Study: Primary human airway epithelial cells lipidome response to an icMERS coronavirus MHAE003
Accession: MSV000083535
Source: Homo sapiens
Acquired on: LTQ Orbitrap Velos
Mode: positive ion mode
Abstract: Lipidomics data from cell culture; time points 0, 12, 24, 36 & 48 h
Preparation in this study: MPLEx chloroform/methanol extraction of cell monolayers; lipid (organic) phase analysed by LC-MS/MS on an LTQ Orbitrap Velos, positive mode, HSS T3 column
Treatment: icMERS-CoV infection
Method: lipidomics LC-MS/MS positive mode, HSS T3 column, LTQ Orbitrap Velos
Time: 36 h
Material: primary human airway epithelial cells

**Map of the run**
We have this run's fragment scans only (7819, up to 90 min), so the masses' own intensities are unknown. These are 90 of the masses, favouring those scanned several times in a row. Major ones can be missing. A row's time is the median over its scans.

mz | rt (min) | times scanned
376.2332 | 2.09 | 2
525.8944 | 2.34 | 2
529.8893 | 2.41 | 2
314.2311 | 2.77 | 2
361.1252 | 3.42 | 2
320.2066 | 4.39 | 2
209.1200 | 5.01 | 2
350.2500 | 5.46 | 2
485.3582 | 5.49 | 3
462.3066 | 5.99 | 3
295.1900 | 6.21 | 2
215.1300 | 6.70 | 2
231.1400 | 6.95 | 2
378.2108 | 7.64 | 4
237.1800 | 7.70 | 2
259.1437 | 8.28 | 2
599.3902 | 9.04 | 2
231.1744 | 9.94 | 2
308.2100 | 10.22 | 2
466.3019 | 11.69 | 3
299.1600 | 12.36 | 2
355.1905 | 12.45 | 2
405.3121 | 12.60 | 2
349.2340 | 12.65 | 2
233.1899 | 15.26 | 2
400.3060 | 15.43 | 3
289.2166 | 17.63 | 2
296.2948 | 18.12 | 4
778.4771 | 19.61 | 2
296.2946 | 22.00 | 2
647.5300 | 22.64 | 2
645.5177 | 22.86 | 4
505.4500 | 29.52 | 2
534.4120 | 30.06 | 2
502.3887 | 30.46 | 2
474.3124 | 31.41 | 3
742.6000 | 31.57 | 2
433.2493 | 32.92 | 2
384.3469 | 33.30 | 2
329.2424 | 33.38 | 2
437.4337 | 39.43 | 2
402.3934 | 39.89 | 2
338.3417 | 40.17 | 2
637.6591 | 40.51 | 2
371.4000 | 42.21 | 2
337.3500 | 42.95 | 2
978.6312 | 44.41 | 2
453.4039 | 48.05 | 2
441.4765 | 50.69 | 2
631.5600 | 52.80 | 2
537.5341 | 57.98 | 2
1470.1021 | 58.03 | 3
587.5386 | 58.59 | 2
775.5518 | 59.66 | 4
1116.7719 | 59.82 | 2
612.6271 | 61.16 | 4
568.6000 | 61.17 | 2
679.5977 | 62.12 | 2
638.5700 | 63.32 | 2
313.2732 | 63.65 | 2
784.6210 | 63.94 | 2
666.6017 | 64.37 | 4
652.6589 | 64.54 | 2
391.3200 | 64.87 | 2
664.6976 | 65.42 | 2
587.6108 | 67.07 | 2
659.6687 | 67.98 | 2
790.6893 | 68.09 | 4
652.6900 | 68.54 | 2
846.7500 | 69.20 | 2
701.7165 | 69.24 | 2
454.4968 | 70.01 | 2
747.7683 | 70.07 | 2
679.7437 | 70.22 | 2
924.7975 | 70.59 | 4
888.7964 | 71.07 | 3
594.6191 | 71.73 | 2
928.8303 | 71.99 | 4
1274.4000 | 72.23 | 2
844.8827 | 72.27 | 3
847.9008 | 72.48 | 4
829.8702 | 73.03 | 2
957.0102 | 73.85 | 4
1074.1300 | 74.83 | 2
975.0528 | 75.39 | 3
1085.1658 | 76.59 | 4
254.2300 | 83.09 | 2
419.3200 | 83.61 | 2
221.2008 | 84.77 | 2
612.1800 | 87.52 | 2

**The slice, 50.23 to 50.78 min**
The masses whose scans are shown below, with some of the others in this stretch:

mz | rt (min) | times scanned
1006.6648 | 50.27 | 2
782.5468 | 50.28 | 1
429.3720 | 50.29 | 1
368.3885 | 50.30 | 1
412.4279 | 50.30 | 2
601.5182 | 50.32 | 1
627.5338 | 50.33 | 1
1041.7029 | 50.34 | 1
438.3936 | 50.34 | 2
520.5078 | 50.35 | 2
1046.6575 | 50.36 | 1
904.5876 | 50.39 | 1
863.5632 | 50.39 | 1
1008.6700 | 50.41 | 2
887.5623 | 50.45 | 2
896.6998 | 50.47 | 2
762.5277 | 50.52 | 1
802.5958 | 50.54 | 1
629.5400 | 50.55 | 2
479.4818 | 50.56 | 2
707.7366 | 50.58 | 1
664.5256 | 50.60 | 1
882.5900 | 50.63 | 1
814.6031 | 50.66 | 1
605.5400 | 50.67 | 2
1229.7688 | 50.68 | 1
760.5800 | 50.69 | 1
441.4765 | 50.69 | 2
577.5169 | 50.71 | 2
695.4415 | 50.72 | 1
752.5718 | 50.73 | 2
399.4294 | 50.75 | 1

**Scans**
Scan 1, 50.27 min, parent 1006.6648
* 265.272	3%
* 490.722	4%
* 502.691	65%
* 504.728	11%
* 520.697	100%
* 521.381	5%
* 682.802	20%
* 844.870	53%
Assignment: Ion formula C52H96NO17+; adduct and structure open. This scan alone may not settle the call. Some main peaks are unassigned, so the spectrum may be mixed.

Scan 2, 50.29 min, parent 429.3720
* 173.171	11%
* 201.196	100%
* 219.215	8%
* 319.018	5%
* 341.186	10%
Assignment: Ion formula probably C29H49O2+. This scan alone may not settle the call.

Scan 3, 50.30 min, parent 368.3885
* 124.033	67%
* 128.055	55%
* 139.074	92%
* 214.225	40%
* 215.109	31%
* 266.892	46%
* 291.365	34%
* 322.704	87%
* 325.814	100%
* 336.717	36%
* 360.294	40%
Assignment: Ion formula probably C24H50NO+. This scan alone may not settle the call. Some main peaks are unassigned, so the spectrum may be mixed.

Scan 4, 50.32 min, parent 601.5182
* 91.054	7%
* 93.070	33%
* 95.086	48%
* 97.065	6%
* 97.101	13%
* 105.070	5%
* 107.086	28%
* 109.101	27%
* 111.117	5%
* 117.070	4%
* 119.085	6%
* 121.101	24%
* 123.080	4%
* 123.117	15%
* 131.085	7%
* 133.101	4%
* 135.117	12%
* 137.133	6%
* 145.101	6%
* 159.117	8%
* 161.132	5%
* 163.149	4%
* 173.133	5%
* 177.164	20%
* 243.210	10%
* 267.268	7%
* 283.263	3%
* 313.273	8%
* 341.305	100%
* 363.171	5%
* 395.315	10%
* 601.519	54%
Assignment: Ion formula probably C39H69O4+.
Fragment ions:
  91.054: C7H7+
  93.070: C7H9+
  95.086: C7H11+
  97.065: C6H9O+
  97.101: C7H13+
  105.070: C8H9+
  107.086: C8H11+
  109.101: C8H13+
  111.117: C8H15+
  119.085: C9H11+
  121.101: C9H13+
  123.080: C8H11O+
  123.117: C9H15+
  131.085: C10H11+
  135.117: C10H15+
  137.133: C10H17+
  145.101: C11H13+
  159.117: C12H15+
  161.132: C12H17+
  173.133: C13H17+
  177.164: C13H21+
  243.210: C18H27+
  267.268: C18H35O+
  313.273: C19H37O3+
  341.305: C21H41O3+
  395.315: C24H43O4+
  601.519: C39H69O4+ (precursor)

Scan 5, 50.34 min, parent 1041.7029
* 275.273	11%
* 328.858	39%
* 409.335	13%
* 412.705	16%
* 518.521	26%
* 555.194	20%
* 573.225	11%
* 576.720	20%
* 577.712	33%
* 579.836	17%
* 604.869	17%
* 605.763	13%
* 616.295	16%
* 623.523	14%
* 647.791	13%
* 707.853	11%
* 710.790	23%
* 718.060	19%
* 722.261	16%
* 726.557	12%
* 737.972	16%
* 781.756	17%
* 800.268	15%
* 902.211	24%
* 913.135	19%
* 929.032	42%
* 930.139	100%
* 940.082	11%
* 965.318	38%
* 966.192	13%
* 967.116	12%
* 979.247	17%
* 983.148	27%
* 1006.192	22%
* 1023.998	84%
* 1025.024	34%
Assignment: Ion formula probably C52H101N2O18+. Another ion of the same compound would help confirm this. Some main peaks are unassigned, so the spectrum may be mixed.

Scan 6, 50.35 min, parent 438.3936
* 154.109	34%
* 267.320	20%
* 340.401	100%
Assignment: Ion formula probably C27H52NO3+. Some main peaks are unassigned, so the spectrum may be mixed.

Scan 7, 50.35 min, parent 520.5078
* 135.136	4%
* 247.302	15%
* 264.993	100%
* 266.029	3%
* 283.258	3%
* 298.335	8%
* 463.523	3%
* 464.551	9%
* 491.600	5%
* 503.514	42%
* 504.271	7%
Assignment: Ion formula C34H66NO2+; adduct and structure open. This scan alone may not settle the call. Some main peaks are unassigned, so the spectrum may be mixed.

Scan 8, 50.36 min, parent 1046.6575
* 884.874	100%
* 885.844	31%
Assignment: Ion formula probably C52H97NNaO18+. This scan alone may not settle the call.

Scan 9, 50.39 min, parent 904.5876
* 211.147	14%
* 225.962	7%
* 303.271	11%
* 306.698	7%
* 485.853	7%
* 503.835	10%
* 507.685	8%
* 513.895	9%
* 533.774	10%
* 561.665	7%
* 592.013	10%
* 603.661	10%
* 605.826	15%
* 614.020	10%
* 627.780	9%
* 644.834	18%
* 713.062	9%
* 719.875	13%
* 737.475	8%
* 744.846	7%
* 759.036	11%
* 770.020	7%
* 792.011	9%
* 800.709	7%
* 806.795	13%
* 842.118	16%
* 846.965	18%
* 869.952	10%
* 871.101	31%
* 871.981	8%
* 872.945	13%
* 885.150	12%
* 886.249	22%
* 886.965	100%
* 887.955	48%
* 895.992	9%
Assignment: Ion formula probably C47H87NO13P+. Some main peaks are unassigned, so the spectrum may be mixed.

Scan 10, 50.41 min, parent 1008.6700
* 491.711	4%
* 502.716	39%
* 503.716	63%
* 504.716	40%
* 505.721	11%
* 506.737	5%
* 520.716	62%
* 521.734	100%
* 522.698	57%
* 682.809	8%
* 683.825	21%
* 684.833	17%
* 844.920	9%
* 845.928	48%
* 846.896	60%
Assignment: Ion formula probably C52H96NO17+. What was isolated is the M+2 isotope of that ion.

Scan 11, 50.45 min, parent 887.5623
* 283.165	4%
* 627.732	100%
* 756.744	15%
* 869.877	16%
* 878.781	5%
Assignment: Ion formula probably C47H84O13P+. This scan alone may not settle the call. Some main peaks are unassigned, so the spectrum may be mixed.

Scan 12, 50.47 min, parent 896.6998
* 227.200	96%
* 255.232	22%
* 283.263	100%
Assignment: [M+NH4]+ of C48H94O13; a weak lead is CCCCCCCCCCCCCCCC(=O)OCCOCCOCCOCCOCCOCCOCCOCCOCCOCCOC(=O)CCCCCCCCCCC or something close to it. Likely class: Glycerolipids.
Fragment ions:
  227.200: C14H27O2+
  255.232: C16H31O2+
  283.263: C18H35O2+

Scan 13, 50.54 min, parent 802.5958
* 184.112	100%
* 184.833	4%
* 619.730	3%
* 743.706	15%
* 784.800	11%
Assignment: A weak lead: PC 36:2;O, C44H84NO9P, [M+H]+. This scan alone may not settle the call.
Fragment ions:
  184.112: C13H14N+

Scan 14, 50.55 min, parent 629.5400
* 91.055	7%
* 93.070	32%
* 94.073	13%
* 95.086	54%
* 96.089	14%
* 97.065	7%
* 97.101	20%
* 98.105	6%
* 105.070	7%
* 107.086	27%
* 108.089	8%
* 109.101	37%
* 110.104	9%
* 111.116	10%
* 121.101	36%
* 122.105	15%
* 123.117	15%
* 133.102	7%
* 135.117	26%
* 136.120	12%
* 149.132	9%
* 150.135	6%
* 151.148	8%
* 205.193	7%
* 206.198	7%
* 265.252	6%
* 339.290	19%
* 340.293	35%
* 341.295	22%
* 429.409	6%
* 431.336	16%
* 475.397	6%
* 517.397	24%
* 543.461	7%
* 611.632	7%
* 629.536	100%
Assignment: Ion formula probably C41H71O4+.

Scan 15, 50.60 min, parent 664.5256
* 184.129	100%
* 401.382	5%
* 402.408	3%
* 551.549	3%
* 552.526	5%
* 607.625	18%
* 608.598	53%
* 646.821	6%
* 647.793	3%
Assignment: Ion formula probably C36H75NO7P+. This scan alone may not settle the call. Some main peaks are unassigned, so the spectrum may be mixed.

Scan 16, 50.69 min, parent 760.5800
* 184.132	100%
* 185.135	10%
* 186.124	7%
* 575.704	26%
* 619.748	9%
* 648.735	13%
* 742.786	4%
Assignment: Ion formula probably C42H83NO8P+. This scan alone may not settle the call.
Fragment ions:
  184.132: C10H18NO2+

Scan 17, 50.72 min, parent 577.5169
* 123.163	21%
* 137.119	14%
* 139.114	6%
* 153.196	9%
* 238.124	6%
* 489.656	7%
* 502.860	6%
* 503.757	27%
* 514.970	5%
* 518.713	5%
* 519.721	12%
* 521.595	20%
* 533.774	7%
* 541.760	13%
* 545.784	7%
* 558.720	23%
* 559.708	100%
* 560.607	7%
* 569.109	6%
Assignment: Ion formula C37H69O4+; adduct and structure open. This scan alone may not settle the call.

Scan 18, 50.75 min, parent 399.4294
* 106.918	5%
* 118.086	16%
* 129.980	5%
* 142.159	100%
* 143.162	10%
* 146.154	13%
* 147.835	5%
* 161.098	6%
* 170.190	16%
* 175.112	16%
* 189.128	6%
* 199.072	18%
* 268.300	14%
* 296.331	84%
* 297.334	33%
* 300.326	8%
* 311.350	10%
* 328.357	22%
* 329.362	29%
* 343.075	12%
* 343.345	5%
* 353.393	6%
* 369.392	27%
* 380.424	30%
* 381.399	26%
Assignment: Small ions: 170.190 C11H24N+, 146.154 C8H20NO+, 142.159 C9H20N+, 118.086 C5H12NO2+.

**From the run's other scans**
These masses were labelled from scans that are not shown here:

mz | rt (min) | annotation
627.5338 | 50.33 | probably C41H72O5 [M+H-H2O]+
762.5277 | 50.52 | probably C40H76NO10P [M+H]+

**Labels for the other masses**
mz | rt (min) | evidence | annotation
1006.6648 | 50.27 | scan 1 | probably C52H96NO17+ (the spectrum may be mixed)
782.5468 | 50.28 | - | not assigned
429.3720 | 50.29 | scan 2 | tentatively C29H49O2+
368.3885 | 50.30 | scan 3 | tentatively C24H50NO+ (the spectrum may be mixed)
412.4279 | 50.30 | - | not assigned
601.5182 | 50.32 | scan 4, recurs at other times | tentatively C39H69O4+ (perhaps background, or a peak's tail)
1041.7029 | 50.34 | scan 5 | tentatively C52H101N2O18+ (the spectrum may be mixed)
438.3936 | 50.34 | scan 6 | tentatively C27H52NO3+ (the spectrum may be mixed)
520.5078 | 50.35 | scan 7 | probably C34H66NO2+ (the spectrum may be mixed)
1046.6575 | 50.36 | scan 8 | tentatively C52H97NNaO18+
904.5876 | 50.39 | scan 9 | tentatively C47H87NO13P+ (the spectrum may be mixed)
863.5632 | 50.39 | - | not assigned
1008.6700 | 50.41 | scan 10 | perhaps an isotope peak of C52H96NO17+
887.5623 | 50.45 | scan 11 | tentatively C47H84O13P+ (the spectrum may be mixed)
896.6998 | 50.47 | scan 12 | tentatively CCCCCCCCCCCCCCCC(=O)OCCOCCOCCOCCOCCOCCOCCOCCOCCOCCOC(=O)CCCCCCCCCCC or an isomer, C48H94O13 [M+NH4]+, usually a lab contaminant
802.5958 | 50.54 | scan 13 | tentatively PC 36:2;O, C44H84NO9P [M+H]+
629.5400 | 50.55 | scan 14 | perhaps an isotope peak of C41H71O4+
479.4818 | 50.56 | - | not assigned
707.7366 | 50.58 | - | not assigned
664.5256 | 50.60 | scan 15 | tentatively C36H75NO7P+ (the spectrum may be mixed)
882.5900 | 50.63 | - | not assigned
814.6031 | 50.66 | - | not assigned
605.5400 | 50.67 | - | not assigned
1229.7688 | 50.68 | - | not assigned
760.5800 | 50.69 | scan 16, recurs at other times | tentatively C42H83NO8P+ (perhaps background, or a peak's tail)
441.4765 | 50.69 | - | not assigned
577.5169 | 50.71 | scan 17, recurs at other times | probably C37H69O4+ (perhaps background, or a peak's tail)
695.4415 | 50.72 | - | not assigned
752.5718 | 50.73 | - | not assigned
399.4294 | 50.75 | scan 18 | not assigned